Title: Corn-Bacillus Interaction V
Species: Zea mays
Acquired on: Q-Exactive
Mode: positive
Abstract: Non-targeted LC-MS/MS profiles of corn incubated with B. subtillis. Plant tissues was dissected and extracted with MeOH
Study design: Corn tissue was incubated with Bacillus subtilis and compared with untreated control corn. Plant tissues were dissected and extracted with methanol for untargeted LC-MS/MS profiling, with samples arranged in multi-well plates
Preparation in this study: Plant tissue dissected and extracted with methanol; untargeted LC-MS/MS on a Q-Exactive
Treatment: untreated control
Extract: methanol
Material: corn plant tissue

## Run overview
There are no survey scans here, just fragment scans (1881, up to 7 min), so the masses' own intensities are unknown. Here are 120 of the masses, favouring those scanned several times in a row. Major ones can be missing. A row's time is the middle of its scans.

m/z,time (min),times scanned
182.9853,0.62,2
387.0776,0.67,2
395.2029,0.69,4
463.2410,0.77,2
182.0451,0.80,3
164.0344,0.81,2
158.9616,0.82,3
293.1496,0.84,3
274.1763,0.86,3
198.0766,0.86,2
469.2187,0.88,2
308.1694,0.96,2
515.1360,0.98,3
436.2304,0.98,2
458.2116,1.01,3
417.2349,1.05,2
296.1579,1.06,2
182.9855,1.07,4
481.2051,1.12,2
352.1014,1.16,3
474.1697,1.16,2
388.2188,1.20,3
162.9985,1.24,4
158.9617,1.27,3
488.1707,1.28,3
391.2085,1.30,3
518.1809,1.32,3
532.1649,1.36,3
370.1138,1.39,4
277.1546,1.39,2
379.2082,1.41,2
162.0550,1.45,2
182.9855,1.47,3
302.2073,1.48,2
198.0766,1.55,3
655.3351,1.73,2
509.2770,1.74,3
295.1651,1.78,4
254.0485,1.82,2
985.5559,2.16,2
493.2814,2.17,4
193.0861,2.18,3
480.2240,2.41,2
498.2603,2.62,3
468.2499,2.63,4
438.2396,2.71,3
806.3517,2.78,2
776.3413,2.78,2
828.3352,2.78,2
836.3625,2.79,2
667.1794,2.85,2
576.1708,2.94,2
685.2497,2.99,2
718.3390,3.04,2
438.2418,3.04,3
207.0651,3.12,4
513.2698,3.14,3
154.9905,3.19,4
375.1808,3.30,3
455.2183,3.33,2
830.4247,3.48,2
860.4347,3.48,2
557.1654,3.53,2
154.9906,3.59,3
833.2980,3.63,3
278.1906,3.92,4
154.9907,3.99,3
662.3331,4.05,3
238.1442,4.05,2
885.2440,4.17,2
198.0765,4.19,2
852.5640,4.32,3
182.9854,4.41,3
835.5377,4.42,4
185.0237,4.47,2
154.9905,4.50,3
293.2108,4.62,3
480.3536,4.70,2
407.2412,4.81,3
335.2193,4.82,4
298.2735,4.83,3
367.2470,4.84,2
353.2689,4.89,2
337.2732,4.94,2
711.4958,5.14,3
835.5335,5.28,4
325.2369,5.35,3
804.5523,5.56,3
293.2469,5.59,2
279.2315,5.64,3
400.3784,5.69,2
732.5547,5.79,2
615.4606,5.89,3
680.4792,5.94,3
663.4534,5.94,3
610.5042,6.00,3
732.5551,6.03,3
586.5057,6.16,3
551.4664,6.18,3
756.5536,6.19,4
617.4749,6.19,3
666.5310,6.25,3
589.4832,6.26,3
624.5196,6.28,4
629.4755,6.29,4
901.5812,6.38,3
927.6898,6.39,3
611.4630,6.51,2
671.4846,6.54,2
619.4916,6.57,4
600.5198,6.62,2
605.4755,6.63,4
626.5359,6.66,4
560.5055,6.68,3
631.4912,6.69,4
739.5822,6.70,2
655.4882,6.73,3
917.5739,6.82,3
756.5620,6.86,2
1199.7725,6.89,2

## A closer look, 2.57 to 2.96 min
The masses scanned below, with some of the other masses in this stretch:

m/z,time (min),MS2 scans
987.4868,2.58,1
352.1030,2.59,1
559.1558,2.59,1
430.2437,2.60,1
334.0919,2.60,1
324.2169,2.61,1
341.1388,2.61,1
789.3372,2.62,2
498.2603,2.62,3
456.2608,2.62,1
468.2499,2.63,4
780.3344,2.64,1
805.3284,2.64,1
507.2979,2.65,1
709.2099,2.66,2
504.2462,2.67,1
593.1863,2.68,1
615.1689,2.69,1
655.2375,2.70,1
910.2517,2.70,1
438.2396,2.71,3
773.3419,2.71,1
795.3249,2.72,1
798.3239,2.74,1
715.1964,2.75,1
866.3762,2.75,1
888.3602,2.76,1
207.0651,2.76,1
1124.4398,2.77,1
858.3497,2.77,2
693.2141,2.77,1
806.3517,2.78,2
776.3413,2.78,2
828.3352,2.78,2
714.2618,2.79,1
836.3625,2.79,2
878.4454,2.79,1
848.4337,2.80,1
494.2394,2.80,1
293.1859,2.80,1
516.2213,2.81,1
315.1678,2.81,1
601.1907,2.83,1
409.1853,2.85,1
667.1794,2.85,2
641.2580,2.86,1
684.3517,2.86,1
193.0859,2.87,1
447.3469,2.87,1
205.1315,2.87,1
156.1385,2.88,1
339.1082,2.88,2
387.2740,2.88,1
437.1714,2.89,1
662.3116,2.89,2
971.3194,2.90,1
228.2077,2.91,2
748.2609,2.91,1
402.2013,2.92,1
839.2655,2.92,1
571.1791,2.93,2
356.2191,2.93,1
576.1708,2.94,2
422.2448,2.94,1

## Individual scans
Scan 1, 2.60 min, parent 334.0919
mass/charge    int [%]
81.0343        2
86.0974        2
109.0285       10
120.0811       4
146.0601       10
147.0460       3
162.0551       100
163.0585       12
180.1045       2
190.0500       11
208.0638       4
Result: Tentative composition C16H16NO7+. Confidence 0.64.
Peak formulas, by exact mass: 109.0285 C6H5O2+; 120.0811 C8H10N+; 146.0601 C9H8NO+; 162.0551 C9H8NO2+; 190.0500 C10H8NO3+

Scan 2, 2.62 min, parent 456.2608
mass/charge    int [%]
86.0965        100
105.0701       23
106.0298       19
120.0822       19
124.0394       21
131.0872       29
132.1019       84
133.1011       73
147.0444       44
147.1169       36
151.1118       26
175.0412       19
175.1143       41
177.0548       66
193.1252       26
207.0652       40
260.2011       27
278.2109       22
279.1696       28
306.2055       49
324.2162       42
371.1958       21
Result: Likely formula C23H37NO8 ([M+H]+, ion C23H38NO8+). Confidence 0.74.
Peak formulas, by exact mass: 86.0965 C5H12N+; 105.0701 C8H9+; 106.0298 C6H4NO+; 124.0394 C6H6NO2+; 132.1019 C6H14NO2+; 133.1011 C10H13+; 147.0444 C9H7O2+; 147.1169 C11H15+; 151.1118 C10H15O+; 177.0548 C10H9O3+; 207.0652 C11H11O4+; 260.2011 C17H26NO+; 278.2109 C17H28NO2+; 306.2055 C18H28NO3+; 324.2162 C18H30NO4+; 371.1958 C18H29NO7+•
Ranked candidates for C23H37NO8 [M+H]+: CCC=CCC1C(=O)CCC1CC(=O)NC(C(=O)OC1OCC(O)C(O)C1O)C(C)CC (in silico), p=15%; not listed, p=85%

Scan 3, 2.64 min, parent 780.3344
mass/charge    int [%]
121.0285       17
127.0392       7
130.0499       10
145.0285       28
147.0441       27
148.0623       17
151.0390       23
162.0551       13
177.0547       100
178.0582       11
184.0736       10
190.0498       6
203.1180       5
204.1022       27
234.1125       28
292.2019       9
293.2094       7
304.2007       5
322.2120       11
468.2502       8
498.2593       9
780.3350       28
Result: Tentative composition C40H50N3O13+. Confidence 0.52.
Peak formulas, by exact mass: 121.0285 C7H5O2+; 127.0392 C6H7O3+; 130.0499 C5H8NO3+; 145.0285 C9H5O2+; 147.0441 C9H7O2+; 148.0623 C8H8N2O+•; 151.0390 C8H7O3+; 162.0551 C9H8NO2+; 177.0547 C10H9O3+; 190.0498 C10H8NO3+; 203.1180 C12H15N2O+; 204.1022 C12H14NO2+; 234.1125 C13H16NO3+; 292.2019 C16H26N3O2+; 304.2007 C17H26N3O2+; 322.2120 C17H28N3O3+; 468.2502 C26H34N3O5+; 498.2593 C27H36N3O6+; 780.3350 C40H50N3O13+ precursor

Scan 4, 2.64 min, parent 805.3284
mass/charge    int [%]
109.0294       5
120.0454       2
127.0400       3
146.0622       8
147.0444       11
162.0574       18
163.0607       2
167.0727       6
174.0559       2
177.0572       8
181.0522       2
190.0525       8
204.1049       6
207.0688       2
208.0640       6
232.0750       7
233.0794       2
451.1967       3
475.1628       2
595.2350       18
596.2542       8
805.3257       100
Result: Small ions: 127.0400 C6H7O3+, 109.0294 C6H5O2+.

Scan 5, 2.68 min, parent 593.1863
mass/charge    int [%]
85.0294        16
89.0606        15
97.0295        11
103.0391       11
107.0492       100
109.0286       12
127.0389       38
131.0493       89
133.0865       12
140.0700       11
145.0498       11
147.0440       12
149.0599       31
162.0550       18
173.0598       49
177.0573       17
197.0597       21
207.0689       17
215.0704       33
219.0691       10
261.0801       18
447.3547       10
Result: Likely formula C28H32O14 ([M+H]+, ion C28H33O14+). Confidence 0.92.
Peak formulas, by exact mass: 85.0294 C4H5O2+; 89.0606 C4H9O2+; 103.0391 C4H7O3+; 107.0492 C7H7O+; 109.0286 C6H5O2+; 127.0389 C6H7O3+; 131.0493 C9H7O+; 133.0865 C6H13O3+; 145.0498 C6H9O4+; 147.0440 C9H7O2+; 149.0599 C9H9O2+; 173.0598 C11H9O2+; 197.0597 C13H9O2+; 215.0704 C13H11O3+; 261.0801 C7H17O10+

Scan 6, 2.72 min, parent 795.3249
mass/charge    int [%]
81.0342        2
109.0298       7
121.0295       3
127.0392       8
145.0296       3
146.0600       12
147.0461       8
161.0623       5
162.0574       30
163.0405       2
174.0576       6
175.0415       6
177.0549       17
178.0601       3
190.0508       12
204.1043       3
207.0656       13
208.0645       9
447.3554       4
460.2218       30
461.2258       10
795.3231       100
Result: Small ions: 81.0342 C5H5O+.

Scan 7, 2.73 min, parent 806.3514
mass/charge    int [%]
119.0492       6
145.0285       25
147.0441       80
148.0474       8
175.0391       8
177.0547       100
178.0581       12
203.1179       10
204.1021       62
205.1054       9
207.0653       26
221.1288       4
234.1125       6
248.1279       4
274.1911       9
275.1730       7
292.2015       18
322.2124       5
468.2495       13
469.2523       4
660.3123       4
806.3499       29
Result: Likely formula C42H51N3O13 ([M+H]+, ion C42H52N3O13+). Confidence 0.90.
Peak formulas, by exact mass: 119.0492 C8H7O+; 145.0285 C9H5O2+; 147.0441 C9H7O2+; 175.0391 C10H7O3+; 177.0547 C10H9O3+; 203.1179 C12H15N2O+; 204.1021 C12H14NO2+; 207.0653 C11H11O4+; 234.1125 C13H16NO3+; 274.1911 C16H24N3O+; 292.2015 C16H26N3O2+; 322.2124 C17H28N3O3+; 468.2495 C26H34N3O5+; 660.3123 C33H46N3O11+; 806.3499 C42H52N3O13+ precursor

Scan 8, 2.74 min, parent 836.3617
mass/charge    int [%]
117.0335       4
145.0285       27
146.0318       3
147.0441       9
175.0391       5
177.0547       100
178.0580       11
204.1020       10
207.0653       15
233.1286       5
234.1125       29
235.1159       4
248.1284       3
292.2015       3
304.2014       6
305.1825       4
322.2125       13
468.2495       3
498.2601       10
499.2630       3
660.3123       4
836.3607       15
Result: Likely formula C43H53N3O14 ([M+H]+, ion C43H54N3O14+). Confidence 0.81.
Peak formulas, by exact mass: 145.0285 C9H5O2+; 147.0441 C9H7O2+; 175.0391 C10H7O3+; 177.0547 C10H9O3+; 204.1020 C12H14NO2+; 207.0653 C11H11O4+; 233.1286 C13H17N2O2+; 234.1125 C13H16NO3+; 304.2014 C17H26N3O2+; 322.2125 C17H28N3O3+; 498.2601 C27H36N3O6+; 836.3607 C43H54N3O14+ precursor

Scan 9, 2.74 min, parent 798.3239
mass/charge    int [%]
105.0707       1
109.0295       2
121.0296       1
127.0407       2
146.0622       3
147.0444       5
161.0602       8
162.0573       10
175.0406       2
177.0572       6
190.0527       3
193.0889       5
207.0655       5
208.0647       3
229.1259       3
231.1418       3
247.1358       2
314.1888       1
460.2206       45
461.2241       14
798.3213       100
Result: Likely formula C41H49N3O12 ([M+Na]+, ion C41H49N3NaO12+). Another ion of the same compound would help confirm this. Confidence 0.85.
Peak formulas, by exact mass: 147.0444 C9H7O2+; 161.0602 C10H9O2+; 177.0572 C13H7N+•; 193.0889 C14H11N+•; 207.0655 C11H11O4+; 798.3213 C41H49N3NaO12+ precursor

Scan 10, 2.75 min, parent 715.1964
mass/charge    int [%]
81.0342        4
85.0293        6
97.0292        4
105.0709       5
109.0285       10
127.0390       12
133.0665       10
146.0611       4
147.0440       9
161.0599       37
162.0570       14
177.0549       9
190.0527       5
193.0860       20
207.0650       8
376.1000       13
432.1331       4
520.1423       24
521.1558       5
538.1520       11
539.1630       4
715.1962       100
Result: Small ions: 105.0709 C8H9+, 97.0292 C5H5O2+, 85.0293 C4H5O2+, 81.0342 C5H5O+.

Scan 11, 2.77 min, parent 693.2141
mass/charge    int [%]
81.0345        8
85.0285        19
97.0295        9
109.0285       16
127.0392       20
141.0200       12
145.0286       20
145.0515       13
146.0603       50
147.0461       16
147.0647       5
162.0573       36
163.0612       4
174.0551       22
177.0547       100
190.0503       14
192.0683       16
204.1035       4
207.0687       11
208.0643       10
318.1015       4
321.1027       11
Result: Small ions: 97.0295 C5H5O2+, 85.0285 C4H5O2+, 81.0345 C5H5O+.

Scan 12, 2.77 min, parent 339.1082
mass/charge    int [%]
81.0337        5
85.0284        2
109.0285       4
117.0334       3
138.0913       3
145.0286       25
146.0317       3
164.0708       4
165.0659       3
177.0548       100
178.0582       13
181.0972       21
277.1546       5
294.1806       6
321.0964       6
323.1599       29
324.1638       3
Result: Likely formula C16H18O8 ([M+H]+, ion C16H19O8+). Confidence 0.74.
Peak formulas, by exact mass: 81.0337 C5H5O+; 145.0286 C9H5O2+; 177.0548 C10H9O3+; 321.0964 C16H17O7+

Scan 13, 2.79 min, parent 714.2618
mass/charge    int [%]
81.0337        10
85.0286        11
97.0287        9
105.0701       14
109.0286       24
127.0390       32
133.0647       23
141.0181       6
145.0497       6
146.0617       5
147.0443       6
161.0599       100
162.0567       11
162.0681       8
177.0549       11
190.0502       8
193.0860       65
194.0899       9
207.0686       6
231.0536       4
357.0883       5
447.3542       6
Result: Likely formula C32H40O17 ([M+NH4]+, ion C32H44NO17+). Another ion of the same compound would help confirm this. Confidence 0.89.
Peak formulas, by exact mass: 81.0337 C5H5O+; 85.0286 C4H5O2+; 97.0287 C5H5O2+; 105.0701 C8H9+; 109.0286 C6H5O2+; 127.0390 C6H7O3+; 133.0647 C9H9O+; 141.0181 C6H5O4+; 145.0497 C6H9O4+; 147.0443 C9H7O2+; 161.0599 C10H9O2+; 177.0549 C10H9O3+; 190.0502 C10H8NO3+; 193.0860 C11H13O3+

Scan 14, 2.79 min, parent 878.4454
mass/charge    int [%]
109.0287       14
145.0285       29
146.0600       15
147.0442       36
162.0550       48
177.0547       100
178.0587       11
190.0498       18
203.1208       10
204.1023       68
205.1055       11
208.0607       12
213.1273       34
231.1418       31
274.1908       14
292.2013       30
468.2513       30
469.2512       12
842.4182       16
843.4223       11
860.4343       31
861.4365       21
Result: Neutral losses: H2O to 860.4343. Small ions: 109.0287 C6H5O2+.

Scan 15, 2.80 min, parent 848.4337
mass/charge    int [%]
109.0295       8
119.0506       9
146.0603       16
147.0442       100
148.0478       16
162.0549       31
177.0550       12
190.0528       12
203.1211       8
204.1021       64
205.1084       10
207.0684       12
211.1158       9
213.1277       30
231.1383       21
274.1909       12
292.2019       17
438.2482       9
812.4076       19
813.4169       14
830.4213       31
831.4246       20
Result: Neutral losses: H2O to 830.4213.

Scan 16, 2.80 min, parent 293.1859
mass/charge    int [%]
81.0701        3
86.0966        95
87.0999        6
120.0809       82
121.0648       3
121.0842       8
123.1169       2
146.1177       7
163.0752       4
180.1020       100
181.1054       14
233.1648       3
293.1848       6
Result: Tentatively COC(=O)C(Cc1ccccc1)NC(=O)C(N)CC(C)C or a related isomer (C16H24N2O3, [M+H]+). Confidence 0.70.
Peak formulas, by exact mass: 86.0966 C5H12N+; 120.0809 C8H10N+; 146.1177 C7H16NO2+; 163.0752 C10H11O2+; 180.1020 C10H14NO2+; 293.1848 C16H25N2O3+ precursor

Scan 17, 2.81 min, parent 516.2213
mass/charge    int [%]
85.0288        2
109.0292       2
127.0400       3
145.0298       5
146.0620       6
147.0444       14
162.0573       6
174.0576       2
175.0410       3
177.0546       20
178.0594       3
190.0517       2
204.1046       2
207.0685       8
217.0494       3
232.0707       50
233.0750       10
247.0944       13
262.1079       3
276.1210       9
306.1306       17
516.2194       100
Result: Likely COc1cc(C(NCCO)C(CO)Oc2c(OC)cc(C=CCO)cc2OC)cc(OC)c1OC (C25H35NO9, [M+Na]+). Confidence 0.72.
Peak formulas, by exact mass: 85.0288 C4H5O2+; 109.0292 C6H5O2+; 127.0400 C6H7O3+; 147.0444 C9H7O2+; 177.0546 C10H9O3+; 207.0685 C14H9NO+•; 217.0494 C12H9O4+; 232.0707 C11H13NaO4+•; 247.0944 C12H16NaO4+; 262.1079 C14H16NO4+; 276.1210 C13H19NNaO4+; 306.1306 C14H21NNaO5+; 516.2194 C25H35NNaO9+ precursor
Ranked candidates for C25H35NO9 [M+Na]+: COc1cc(C(NCCO)C(CO)Oc2c(OC)cc(C=CCO)cc2OC)cc(OC)c1OC, p=72%; not listed, p=28%

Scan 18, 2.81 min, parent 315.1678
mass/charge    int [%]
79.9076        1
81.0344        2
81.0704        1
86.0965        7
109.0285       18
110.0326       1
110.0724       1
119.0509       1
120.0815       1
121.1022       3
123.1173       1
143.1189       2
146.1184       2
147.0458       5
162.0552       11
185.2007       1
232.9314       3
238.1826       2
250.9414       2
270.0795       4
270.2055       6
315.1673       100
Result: Appears at about the same time as scan 16, and the two masses fit one molecule, C16H24N2O3, as [M+H]+ there and [M+Na]+ here. The ion is then C16H24N2NaO3+.
Peak formulas, by exact mass: 81.0344 C5H5O+; 81.0704 C6H9+; 86.0965 C5H12N+; 109.0285 C6H5O2+; 120.0815 C8H10N+; 121.1022 C9H13+; 123.1173 C9H15+; 143.1189 C7H15N2O+; 146.1184 C7H16NO2+; 162.0552 C9H8NO2+; 315.1673 C16H24N2NaO3+ precursor

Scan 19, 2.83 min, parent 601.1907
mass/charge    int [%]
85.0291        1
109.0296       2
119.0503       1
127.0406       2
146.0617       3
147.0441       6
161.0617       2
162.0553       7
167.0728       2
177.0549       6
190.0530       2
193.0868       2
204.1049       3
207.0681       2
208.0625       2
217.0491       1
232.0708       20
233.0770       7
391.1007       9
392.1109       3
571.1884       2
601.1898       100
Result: Likely formula C28H34O13 ([M+Na]+, ion C28H34NaO13+). Confidence 0.92.
Peak formulas, by exact mass: 85.0291 C4H5O2+; 147.0441 C9H7O2+; 177.0549 C10H9O3+; 193.0868 C11H13O3+; 217.0491 C12H9O4+; 232.0708 C11H13NaO4+•; 392.1109 C19H20O9+•; 601.1898 C28H34NaO13+ precursor
Ranked candidates for C28H34O13 [M+Na]+: COc1cc(C=CC(=O)OCC2OC(Oc3c(OC)cc(C=CCO)cc3OC)C(O)C(O)C2O)cc(OC)c1O (in silico), p=21%; not listed, p=79%

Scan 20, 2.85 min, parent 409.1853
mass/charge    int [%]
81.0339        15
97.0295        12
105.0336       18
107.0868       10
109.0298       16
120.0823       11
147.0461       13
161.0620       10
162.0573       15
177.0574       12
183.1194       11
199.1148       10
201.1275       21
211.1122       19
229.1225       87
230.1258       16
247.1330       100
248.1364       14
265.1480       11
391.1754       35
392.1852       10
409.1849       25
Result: Neutral losses: H2O to 391.1754, C6H10O5 to 247.1330, C6H12O6 to 229.1225. Small ions: 97.0295 C5H5O2+, 81.0339 C5H5O+.

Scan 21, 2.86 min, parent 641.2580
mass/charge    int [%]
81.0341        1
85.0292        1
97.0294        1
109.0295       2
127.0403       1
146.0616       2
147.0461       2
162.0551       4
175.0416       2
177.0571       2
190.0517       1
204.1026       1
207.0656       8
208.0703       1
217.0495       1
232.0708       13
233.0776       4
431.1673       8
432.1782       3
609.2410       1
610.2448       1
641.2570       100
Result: Small ions: 109.0295 C6H5O2+, 97.0294 C5H5O2+, 85.0292 C4H5O2+.

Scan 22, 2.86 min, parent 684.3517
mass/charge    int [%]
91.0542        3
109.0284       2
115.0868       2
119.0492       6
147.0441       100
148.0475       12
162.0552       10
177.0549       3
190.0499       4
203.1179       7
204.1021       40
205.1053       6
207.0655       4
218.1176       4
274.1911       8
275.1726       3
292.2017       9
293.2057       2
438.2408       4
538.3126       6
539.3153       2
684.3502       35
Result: Candidate ion formulas, none certain: C33H54N3O10S+ 0.08.

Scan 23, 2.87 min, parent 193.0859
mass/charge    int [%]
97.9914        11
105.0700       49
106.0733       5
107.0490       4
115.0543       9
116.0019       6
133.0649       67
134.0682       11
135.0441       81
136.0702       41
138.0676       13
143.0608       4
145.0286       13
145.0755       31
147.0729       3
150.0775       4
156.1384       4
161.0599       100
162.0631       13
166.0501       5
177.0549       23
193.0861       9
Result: [M+H-H2O]+ of C11H14O4; probably Sinapyl alcohol, COc1cc(C=CCO)cc(OC)c1O or a near isomer. Confidence 0.73.
Peak formulas, by exact mass: 105.0700 C8H9+; 115.0543 C9H7+; 133.0649 C9H9O+; 135.0441 C8H7O2+; 138.0676 C8H10O2+•; 145.0286 C9H5O2+; 161.0599 C10H9O2+; 177.0549 C10H9O3+; 193.0861 C11H13O3+ precursor
Ranked candidates for C11H14O4 [M+H-H2O]+: Sinapyl alcohol, COc1cc(C=CCO)cc(OC)c1O, p=24%; not listed, p=76%

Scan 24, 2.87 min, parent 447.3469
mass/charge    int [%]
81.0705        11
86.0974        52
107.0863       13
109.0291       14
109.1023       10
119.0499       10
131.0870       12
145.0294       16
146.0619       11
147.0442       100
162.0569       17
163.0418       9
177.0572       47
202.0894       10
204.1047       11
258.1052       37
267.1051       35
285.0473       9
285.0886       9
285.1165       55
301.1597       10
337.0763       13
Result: Small ions: 109.0291 C6H5O2+, 107.0863 C8H11+, 86.0974 C5H12N+, 81.0705 C6H9+.

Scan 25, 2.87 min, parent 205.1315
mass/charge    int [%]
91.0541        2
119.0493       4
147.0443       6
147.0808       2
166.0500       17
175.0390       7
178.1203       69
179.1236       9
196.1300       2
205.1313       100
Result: Tentative composition C10H18N2NaO+. Confidence 0.64.
Peak formulas, by exact mass: 178.1203 C9H17NNaO+; 205.1313 C10H18N2NaO+ precursor

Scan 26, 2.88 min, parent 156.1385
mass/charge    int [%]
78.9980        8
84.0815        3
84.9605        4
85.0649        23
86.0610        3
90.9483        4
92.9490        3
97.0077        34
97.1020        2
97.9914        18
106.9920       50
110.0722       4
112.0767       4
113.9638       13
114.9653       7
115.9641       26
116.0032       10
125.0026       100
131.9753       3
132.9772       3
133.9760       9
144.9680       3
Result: The ion is C9H18NO+. May be an in-source fragment. Much of the strong signal is not assigned to this ion.

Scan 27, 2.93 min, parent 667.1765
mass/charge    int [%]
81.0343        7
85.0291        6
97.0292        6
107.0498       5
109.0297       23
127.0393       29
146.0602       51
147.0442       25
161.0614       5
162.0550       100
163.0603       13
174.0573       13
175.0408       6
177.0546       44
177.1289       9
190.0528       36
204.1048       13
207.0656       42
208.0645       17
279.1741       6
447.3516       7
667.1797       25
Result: Small ions: 127.0393 C6H7O3+, 107.0498 C7H7O+, 97.0292 C5H5O2+, 85.0291 C4H5O2+, 81.0343 C5H5O+.

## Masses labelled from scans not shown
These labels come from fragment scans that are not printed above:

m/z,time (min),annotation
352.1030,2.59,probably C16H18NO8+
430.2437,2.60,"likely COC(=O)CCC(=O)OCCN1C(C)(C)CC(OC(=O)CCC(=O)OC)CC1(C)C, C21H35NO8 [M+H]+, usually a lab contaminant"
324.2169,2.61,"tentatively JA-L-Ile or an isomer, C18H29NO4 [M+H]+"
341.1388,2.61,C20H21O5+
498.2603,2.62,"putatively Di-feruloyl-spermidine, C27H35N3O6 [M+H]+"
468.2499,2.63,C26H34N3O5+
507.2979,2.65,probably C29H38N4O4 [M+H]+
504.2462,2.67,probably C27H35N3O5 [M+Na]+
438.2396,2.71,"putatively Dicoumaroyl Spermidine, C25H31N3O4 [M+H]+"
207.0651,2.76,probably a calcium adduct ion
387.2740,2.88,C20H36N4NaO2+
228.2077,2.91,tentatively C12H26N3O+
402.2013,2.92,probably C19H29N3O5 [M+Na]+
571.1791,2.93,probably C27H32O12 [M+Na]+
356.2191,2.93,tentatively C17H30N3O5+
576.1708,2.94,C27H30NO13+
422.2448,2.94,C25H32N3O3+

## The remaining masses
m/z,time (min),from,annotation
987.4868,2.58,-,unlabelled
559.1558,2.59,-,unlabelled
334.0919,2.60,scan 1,tentatively C16H16NO7+
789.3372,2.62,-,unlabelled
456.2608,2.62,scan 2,probably C23H37NO8 [M+H]+
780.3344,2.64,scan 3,tentatively C40H50N3O13+
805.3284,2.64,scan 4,unlabelled
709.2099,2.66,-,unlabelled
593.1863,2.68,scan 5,probably C28H32O14 [M+H]+
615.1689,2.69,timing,probably [M+Na]+ of the molecule that gives 593.1863 (C28H32O14)
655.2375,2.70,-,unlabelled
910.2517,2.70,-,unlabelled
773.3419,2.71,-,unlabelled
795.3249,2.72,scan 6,unlabelled
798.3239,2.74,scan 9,probably C41H49N3O12 [M+Na]+
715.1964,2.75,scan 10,unlabelled
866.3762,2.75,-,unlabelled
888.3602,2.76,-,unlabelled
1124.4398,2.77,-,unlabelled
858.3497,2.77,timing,probably [M+Na]+ of the molecule that gives 836.3625 (C43H53N3O14)
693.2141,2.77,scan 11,unlabelled
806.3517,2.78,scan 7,probably C42H51N3O13 [M+H]+
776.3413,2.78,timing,probably [M+H]+ of the molecule that gives 798.3239 (C41H49N3O12)
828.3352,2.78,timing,probably [M+Na]+ of the molecule that gives 806.3517 (C42H51N3O13)
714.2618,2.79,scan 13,probably C32H40O17 [M+NH4]+
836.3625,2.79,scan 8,probably C43H53N3O14 [M+H]+
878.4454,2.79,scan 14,unlabelled
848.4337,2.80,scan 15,unlabelled
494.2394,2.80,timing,probably [M+H]+ of the molecule that gives 516.2213 (C25H35NO9)
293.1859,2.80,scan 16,"tentatively COC(=O)C(Cc1ccccc1)NC(=O)C(N)CC(C)C or an isomer, C16H24N2O3 [M+H]+"
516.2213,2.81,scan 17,"likely COc1cc(C(NCCO)C(CO)Oc2c(OC)cc(C=CCO)cc2OC)cc(OC)c1OC, C25H35NO9 [M+Na]+"
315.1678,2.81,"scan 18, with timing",probably [M+Na]+ of the molecule that gives 293.1859 (tentatively COC(=O)C(Cc1ccccc1)NC(=O)C(N)CC(C)C or an isomer)
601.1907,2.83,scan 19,probably C28H34O13 [M+Na]+
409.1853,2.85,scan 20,unlabelled
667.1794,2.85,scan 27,unlabelled
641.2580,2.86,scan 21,unlabelled
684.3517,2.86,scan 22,unlabelled
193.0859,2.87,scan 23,"likely Sinapyl alcohol or an isomer, C11H14O4 [M+H-H2O]+"
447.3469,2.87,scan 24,unlabelled
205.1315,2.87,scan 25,tentatively C10H18N2NaO+
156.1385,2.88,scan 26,probably C9H18NO+ (the spectrum may be mixed)
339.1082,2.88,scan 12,probably C16H18O8 [M+H]+
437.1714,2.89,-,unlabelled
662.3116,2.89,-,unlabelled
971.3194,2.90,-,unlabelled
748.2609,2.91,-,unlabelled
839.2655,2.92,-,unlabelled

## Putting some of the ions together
- At 2.68 min, 2 masses probably come from one molecule, C28H32O14: 593.1863 [M+H]+ and 615.1689 [M+Na]+.
- At 2.74 min, 2 masses probably come from one molecule, C41H49N3O12: 798.3239 [M+Na]+ and 776.3413 [M+H]+.
- At 2.78 min, 2 masses probably come from one molecule, C42H51N3O13: 806.3517 [M+H]+ and 828.3352 [M+Na]+.
- At 2.79 min, 2 masses probably come from one molecule, C43H53N3O14: 836.3625 [M+H]+ and 858.3497 [M+Na]+.
- At 2.80 min, 2 masses probably come from one molecule, tentatively COC(=O)C(Cc1ccccc1)NC(=O)C(N)CC(C)C or an isomer (C16H24N2O3): 293.1859 [M+H]+ and 315.1678 [M+Na]+.
- At 2.81 min, 2 masses probably come from one molecule, likely COc1cc(C(NCCO)C(CO)Oc2c(OC)cc(C=CCO)cc2OC)cc(OC)c1OC (C25H35NO9): 516.2213 [M+Na]+ and 494.2394 [M+H]+.